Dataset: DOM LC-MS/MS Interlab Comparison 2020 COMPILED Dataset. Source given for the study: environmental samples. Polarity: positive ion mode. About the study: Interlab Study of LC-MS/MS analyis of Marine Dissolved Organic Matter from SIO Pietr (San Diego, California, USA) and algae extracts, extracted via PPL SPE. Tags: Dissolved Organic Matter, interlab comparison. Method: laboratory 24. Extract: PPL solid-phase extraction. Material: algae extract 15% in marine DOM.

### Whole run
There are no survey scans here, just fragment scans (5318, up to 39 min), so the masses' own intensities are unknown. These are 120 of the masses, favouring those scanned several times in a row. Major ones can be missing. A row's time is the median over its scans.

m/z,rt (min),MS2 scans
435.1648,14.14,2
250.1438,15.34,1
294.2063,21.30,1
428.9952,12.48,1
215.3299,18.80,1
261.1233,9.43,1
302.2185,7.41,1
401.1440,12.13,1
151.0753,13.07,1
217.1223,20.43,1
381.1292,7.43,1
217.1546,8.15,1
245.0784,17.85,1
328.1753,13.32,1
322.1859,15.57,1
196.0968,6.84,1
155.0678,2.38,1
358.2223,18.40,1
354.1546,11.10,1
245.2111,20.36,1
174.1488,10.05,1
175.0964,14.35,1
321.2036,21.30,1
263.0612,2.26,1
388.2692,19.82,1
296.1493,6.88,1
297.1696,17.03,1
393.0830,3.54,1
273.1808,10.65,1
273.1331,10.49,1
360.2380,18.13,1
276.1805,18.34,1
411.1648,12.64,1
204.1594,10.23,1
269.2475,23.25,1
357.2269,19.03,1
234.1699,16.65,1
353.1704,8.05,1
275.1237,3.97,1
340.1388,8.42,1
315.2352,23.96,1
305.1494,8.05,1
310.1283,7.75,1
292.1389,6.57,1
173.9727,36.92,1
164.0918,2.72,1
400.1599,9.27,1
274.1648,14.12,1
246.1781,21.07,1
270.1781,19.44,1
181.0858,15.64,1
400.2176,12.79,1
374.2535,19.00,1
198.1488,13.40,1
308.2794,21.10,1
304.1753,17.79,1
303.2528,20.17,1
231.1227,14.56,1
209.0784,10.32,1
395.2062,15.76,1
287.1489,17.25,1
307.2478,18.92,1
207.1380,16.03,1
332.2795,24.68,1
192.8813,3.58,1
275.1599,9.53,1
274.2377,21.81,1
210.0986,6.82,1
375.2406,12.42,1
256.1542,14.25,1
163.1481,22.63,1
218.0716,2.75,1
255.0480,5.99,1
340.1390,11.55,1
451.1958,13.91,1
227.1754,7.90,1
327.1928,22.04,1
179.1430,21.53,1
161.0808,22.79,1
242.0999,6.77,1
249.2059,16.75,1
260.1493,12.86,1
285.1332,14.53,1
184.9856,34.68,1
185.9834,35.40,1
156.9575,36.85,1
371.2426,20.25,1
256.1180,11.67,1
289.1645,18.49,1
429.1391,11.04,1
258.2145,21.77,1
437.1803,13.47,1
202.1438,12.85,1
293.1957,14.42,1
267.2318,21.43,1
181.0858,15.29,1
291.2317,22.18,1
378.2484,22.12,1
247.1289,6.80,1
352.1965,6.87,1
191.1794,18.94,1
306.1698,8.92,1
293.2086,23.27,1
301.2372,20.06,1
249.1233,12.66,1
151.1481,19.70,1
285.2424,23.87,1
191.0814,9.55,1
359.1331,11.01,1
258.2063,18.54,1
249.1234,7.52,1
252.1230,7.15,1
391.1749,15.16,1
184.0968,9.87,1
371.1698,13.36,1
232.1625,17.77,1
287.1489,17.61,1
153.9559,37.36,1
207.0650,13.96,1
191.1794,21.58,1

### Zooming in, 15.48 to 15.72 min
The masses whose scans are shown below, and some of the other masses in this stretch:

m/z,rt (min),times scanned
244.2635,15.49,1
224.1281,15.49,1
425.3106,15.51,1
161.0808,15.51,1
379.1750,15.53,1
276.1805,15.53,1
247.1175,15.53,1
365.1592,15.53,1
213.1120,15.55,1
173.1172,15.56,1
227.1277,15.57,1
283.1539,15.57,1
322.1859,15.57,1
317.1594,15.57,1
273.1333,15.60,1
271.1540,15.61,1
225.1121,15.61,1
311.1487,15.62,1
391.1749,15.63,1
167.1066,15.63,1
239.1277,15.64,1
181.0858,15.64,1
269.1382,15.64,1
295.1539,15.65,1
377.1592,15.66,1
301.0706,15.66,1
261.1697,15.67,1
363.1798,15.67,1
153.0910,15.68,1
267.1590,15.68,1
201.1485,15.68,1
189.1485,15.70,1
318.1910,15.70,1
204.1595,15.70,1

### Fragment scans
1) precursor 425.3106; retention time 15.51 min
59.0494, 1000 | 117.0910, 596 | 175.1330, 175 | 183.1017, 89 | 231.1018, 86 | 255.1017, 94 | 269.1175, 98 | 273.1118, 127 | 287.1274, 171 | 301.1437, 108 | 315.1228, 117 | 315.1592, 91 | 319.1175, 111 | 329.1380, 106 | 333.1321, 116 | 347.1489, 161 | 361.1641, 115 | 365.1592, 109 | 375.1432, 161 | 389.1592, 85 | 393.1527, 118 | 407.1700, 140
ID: Fragment formulas: 183.1017 C10H15O3+, 175.1330 C9H19O3+, 117.0910 C6H13O2+, 59.0494 C3H7O+. [M+H]+ of C21H44O8, probably PPG (7), CC(O)COC(C)COC(C)COC(C)COC(C)COC(C)COC(C)CO.
Structure candidates for C21H44O8 [M+H]+, most likely first:
- PPG (7), CC(O)COC(C)COC(C)COC(C)COC(C)COC(C)COC(C)CO 79%
- something else 21%

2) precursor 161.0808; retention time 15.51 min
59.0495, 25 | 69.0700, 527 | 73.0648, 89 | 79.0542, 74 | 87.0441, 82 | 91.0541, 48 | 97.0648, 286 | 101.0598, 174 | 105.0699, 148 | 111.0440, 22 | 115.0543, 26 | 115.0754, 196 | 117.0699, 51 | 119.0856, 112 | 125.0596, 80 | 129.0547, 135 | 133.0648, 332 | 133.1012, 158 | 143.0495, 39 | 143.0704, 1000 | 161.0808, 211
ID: Assigned product ions: 143.0704 C7H11O3+, 97.0648 C6H9O+, 69.0700 C5H9+. Likely formula C7H12O4 ([M+H]+, ion C7H13O4+).

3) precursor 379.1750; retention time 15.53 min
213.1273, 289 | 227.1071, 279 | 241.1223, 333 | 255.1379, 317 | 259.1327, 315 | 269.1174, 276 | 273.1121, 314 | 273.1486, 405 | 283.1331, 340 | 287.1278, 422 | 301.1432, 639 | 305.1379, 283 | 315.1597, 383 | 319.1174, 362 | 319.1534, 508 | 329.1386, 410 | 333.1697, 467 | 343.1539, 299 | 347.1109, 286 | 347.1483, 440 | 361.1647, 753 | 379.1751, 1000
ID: Peaks explained: 361.1647 C20H25O6+, 333.1697 C19H25O5+, 319.1534 C18H23O5+, 301.1432 C18H21O4+. Likely formula C20H26O7 ([M+H]+, ion C20H27O7+).

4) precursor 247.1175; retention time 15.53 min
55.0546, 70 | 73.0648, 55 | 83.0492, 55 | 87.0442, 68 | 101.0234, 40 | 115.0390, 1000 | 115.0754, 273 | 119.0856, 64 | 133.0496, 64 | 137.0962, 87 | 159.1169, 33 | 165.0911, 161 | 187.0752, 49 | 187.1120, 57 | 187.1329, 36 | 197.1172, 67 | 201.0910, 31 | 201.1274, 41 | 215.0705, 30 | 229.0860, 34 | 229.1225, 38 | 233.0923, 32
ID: Losses from the precursor: C5H8O4 to 115.0754. Assigned ions: 115.0754 C6H11O2+, 115.0390 C5H7O3+. Likely formula C11H18O6 ([M+H]+, ion C11H19O6+).

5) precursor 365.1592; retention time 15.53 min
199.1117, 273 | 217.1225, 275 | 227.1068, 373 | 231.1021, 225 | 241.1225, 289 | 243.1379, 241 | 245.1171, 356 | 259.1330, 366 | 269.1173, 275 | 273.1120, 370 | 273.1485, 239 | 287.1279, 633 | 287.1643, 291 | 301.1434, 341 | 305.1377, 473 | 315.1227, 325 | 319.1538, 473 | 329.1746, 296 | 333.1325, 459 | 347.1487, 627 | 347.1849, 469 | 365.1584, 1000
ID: Fragments: 347.1487 C19H23O6+, 287.1279 C17H19O4+. Likely formula C19H24O7 ([M+H]+, ion C19H25O7+).

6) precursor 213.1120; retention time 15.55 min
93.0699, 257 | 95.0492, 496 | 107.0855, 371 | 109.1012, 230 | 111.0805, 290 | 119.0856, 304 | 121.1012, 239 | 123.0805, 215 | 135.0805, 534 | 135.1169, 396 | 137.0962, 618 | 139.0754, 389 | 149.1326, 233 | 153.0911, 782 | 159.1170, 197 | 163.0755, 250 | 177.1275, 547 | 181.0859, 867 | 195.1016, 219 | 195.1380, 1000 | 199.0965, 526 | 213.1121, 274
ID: Losses from the precursor: H2O to 195.1016, CH4O to 181.0859, C2H4O2 to 153.0911. Ion formula C11H17O4+; adduct and structure open.

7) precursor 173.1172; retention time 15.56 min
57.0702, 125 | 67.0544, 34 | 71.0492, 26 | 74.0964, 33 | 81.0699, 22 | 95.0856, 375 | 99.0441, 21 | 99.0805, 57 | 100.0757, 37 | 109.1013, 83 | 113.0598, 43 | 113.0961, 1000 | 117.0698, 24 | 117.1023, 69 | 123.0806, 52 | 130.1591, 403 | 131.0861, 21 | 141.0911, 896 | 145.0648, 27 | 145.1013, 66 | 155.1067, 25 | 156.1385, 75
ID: Assigned product ions: 141.0911 C8H13O2+, 113.0961 C7H13O+. Likely formula C9H16O3 ([M+H]+, ion C9H17O3+).

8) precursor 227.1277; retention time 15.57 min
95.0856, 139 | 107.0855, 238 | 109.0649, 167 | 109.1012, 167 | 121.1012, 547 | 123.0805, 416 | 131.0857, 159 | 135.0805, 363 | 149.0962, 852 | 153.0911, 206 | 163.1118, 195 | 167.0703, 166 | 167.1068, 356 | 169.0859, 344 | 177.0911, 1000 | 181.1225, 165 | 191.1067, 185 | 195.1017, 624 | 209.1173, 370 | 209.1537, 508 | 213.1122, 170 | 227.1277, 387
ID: Fragments: 195.1017 C11H15O3+, 177.0911 C11H13O2+, 149.0962 C10H13O+, 121.1012 C9H13+. Ion formula C12H19O4+; adduct and structure open.

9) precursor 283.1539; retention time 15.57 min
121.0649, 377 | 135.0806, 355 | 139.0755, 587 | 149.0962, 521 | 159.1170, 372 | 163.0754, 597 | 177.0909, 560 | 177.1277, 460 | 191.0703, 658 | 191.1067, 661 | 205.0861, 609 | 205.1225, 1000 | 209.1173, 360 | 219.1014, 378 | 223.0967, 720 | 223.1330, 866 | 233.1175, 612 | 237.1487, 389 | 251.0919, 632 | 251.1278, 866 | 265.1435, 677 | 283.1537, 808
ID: Losses from the precursor: H2O to 265.1435, CH4O to 251.1278, CH2O2 to 237.1487, C2H4O2 to 223.1330. Ion formula C15H23O5+; adduct and structure open. A better scan would help confirm this.

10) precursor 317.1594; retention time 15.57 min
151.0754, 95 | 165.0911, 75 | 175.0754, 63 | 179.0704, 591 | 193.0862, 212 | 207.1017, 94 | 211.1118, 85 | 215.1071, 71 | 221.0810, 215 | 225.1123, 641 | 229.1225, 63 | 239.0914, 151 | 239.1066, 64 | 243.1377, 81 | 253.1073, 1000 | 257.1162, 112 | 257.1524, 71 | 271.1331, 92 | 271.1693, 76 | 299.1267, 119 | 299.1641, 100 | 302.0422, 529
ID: Fragments: 253.1073 C13H17O5+, 239.0914 C12H15O5+, 225.1123 C12H17O4+, 221.0810 C12H13O4+. Likely formula C15H24O7 ([M+H]+, ion C15H25O7+).

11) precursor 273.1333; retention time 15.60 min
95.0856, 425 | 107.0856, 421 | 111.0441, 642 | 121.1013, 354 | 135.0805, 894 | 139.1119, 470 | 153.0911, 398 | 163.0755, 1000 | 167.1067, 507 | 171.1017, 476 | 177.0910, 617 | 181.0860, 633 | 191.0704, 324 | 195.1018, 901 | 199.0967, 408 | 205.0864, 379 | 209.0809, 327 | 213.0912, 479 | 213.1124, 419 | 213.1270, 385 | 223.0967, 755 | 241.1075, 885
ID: Peaks explained: 241.1075 C12H17O5+, 223.0967 C12H15O4+, 195.1018 C11H15O3+, 163.0755 C10H11O2+, 135.0805 C9H11O+, 111.0441 C6H7O2+. Likely formula C13H20O6 ([M+H]+, ion C13H21O6+).

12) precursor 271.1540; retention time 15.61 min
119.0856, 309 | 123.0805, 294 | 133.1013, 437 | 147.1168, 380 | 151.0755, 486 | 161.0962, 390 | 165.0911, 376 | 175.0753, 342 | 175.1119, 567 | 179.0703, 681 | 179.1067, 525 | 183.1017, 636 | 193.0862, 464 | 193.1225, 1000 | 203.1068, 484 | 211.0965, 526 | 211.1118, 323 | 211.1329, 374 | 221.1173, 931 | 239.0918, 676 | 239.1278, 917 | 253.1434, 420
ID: Peaks explained: 239.1278 C13H19O4+, 221.1173 C13H17O3+, 193.1225 C12H17O2+, 183.1017 C10H15O3+. Ion formula C14H23O5+; adduct and structure open.

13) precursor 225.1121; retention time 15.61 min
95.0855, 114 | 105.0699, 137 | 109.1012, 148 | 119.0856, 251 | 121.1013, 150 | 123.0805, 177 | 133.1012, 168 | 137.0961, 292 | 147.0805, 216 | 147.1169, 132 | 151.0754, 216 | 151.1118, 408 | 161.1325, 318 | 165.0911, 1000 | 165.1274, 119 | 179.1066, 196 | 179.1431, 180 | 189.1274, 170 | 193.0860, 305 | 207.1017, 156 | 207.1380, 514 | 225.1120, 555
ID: Assigned ions: 193.0860 C11H13O3+, 165.0911 C10H13O2+, 151.1118 C10H15O+, 147.0805 C10H11O+, 137.0961 C9H13O+, 119.0856 C9H11+. Ion formula C12H17O4+; adduct and structure open.

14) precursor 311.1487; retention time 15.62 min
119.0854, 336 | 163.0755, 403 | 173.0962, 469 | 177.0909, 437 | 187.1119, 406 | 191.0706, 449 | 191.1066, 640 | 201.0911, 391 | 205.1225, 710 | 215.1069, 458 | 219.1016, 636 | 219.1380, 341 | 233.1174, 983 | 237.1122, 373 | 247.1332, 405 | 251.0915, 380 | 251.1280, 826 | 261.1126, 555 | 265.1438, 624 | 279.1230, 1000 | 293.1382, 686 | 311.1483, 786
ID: Assigned product ions: 279.1230 C15H19O5+, 233.1174 C14H17O3+. Likely formula C16H22O6 ([M+H]+, ion C16H23O6+).

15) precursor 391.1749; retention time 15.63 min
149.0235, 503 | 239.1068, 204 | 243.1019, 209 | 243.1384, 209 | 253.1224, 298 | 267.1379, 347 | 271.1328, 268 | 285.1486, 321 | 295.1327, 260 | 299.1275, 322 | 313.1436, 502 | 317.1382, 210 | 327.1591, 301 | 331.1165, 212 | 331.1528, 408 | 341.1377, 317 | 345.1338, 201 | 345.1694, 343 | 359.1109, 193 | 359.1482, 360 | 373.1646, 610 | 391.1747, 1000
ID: Assigned ions: 373.1646 C21H25O6+, 359.1482 C20H23O6+, 313.1436 C19H21O4+, 149.0235 C8H5O3+. Likely formula C21H26O7 ([M+H]+, ion C21H27O7+).
Structure candidates for C21H26O7 [M+H]+, most likely first:
- COC1=CC(O)C2CC3OC(=O)CC4C(C)=C(OC)C(=O)C(C2(C)C1=O)C34C 8%
- Salvinorin B, COC(=O)C1CC(O)C(=O)C2C1(C)CCC1C(=O)OC(c3ccoc3)CC12C 6%
- something else 86%

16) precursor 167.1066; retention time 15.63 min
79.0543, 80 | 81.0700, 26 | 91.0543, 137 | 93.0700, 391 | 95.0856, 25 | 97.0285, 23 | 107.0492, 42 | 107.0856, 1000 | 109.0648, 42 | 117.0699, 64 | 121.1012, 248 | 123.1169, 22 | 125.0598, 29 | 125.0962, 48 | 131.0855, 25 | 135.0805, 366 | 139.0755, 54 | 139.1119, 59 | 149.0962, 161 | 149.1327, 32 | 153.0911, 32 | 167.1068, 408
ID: Assigned product ions: 149.0962 C10H13O+, 135.0805 C9H11O+, 121.1012 C9H13+, 107.0856 C8H11+, 93.0700 C7H9+, 91.0543 C7H7+. Ion formula C10H15O2+; adduct and structure open.

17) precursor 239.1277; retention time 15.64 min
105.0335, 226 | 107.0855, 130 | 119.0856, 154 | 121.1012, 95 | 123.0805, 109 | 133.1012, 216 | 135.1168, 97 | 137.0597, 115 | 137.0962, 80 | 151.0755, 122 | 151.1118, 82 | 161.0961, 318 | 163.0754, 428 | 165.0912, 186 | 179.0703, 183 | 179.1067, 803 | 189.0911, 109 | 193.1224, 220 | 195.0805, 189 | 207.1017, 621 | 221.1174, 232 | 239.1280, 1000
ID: Assigned ions: 207.1017 C12H15O3+, 179.1067 C11H15O2+, 163.0754 C10H11O2+. Ion formula C13H19O4+; adduct and structure open.

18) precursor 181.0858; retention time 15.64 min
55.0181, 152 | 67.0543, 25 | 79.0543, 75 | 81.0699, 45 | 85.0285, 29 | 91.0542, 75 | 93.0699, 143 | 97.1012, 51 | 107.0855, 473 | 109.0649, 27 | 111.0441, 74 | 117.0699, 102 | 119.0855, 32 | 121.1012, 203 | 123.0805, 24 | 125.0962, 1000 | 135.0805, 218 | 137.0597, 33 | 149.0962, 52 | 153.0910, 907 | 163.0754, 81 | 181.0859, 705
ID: Fragments: 153.0910 C9H13O2+, 135.0805 C9H11O+, 125.0962 C8H13O+, 107.0855 C8H11+, 93.0699 C7H9+, 55.0181 C3H3O+. Ion formula C10H13O3+; adduct and structure open.

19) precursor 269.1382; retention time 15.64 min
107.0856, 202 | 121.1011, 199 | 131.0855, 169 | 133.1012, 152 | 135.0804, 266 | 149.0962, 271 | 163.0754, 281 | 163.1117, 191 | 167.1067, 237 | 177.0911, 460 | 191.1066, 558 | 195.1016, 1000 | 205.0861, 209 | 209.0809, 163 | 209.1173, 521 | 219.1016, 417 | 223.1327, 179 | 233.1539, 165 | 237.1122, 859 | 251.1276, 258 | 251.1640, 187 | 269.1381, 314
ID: Likely formula C14H20O5 ([M+H]+, ion C14H21O5+).

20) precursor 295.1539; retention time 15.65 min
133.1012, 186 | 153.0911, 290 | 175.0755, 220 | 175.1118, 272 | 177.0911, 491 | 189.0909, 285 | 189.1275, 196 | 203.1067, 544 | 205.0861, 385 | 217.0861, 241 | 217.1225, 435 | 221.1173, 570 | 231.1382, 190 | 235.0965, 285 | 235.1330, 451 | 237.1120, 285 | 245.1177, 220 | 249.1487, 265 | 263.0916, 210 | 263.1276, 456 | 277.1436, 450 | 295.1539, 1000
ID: Fragment formulas: 263.1276 C15H19O4+, 221.1173 C13H17O3+, 203.1067 C13H15O2+, 177.0911 C11H13O2+. Ion formula C16H23O5+; adduct and structure open.

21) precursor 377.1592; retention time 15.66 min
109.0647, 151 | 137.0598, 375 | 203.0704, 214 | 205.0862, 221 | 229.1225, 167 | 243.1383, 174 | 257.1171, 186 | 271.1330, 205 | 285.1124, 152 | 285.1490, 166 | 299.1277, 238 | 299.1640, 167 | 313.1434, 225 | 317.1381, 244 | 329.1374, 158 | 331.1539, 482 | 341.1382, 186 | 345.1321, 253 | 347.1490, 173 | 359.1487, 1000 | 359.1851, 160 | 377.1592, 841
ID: Fragment formulas: 359.1487 C20H23O6+, 331.1539 C19H23O5+, 317.1381 C18H21O5+, 137.0598 C8H9O2+. Ion formula C20H25O7+; adduct and structure open.

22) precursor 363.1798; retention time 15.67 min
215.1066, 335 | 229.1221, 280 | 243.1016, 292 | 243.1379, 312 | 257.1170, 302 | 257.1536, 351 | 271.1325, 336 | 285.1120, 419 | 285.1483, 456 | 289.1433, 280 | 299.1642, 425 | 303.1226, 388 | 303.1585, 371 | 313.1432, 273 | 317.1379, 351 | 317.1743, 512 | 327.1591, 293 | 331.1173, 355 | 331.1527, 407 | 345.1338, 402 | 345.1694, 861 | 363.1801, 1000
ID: Fragment formulas: 345.1694 C20H25O5+, 317.1743 C19H25O4+. Ion formula C20H27O6+; adduct and structure open.

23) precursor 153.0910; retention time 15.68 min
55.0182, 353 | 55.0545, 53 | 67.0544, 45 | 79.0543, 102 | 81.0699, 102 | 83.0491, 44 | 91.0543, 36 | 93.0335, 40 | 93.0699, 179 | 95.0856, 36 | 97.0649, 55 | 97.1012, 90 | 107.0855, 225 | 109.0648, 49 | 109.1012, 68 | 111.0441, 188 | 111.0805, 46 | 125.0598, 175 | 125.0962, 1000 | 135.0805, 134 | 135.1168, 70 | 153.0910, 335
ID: Peaks explained: 125.0962 C8H13O+, 111.0441 C6H7O2+, 107.0855 C8H11+, 55.0182 C3H3O+. Ion formula C9H13O2+; adduct and structure open.

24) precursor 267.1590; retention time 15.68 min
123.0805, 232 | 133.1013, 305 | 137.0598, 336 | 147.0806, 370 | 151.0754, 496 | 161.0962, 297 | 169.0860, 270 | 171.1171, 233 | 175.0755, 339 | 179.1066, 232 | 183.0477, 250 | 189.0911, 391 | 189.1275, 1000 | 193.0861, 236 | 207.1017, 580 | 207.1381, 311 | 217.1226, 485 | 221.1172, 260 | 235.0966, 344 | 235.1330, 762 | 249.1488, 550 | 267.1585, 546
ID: Assigned product ions: 235.1330 C14H19O3+, 207.1017 C12H15O3+, 189.1275 C13H17O+. Ion formula C15H23O4+; adduct and structure open.

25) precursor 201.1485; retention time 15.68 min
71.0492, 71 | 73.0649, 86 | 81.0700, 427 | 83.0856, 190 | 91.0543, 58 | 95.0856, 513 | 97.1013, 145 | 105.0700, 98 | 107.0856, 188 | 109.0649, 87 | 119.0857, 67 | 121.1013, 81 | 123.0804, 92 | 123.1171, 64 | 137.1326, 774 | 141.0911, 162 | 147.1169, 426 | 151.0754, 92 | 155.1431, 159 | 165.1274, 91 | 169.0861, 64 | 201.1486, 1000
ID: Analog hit: FA 12:1;O | [M+H]+ | delta -14.0157 | -CH2. Likely C11H20O3, observed as [M+H]+. The link is tentative.

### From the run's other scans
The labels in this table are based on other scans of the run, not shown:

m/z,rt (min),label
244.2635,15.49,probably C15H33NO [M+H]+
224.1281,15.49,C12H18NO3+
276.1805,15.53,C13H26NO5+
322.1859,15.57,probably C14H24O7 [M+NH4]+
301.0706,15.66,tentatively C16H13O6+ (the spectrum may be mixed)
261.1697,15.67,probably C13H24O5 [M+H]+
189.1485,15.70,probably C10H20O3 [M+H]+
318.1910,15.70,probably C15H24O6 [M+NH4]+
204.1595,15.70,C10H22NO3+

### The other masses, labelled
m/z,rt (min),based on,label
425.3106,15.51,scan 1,"likely PPG (7), C21H44O8 [M+H]+, usually a lab contaminant"
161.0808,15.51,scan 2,probably C7H12O4 [M+H]+
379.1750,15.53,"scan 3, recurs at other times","probably C20H26O7 [M+H]+ (perhaps background, or a peak's tail)"
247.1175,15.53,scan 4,probably C11H18O6 [M+H]+
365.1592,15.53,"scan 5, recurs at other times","probably C19H24O7 [M+H]+ (perhaps background, or a peak's tail)"
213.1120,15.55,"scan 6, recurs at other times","C11H17O4+ (perhaps background, or a peak's tail)"
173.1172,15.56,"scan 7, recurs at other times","probably C9H16O3 [M+H]+ (perhaps background, or a peak's tail)"
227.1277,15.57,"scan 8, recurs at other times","C12H19O4+ (perhaps background, or a peak's tail)"
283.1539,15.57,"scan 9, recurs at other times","probably C15H23O5+ (perhaps background, or a peak's tail)"
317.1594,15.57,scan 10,probably C15H24O7 [M+H]+
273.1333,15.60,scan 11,probably C13H20O6 [M+H]+
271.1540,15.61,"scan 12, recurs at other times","C14H23O5+ (perhaps background, or a peak's tail)"
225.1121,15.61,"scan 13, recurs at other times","C12H17O4+ (perhaps background, or a peak's tail)"
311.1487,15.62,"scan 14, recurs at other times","probably C16H22O6 [M+H]+ (perhaps background, or a peak's tail)"
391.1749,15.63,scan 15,probably C21H26O7 [M+H]+
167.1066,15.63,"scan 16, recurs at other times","C10H15O2+ (perhaps background, or a peak's tail)"
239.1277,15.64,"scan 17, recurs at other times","C13H19O4+ (perhaps background, or a peak's tail)"
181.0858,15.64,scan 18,C10H13O3+
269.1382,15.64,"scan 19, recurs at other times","probably C14H20O5 [M+H]+ (perhaps background, or a peak's tail)"
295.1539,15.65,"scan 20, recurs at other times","C16H23O5+ (perhaps background, or a peak's tail)"
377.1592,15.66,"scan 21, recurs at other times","C20H25O7+ (perhaps background, or a peak's tail)"
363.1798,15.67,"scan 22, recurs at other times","C20H27O6+ (perhaps background, or a peak's tail)"
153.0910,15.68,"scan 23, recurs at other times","C9H13O2+ (perhaps background, or a peak's tail)"
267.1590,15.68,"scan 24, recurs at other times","C15H23O4+ (perhaps background, or a peak's tail)"
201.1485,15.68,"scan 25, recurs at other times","probably C11H20O3 [M+H]+ (perhaps background, or a peak's tail)"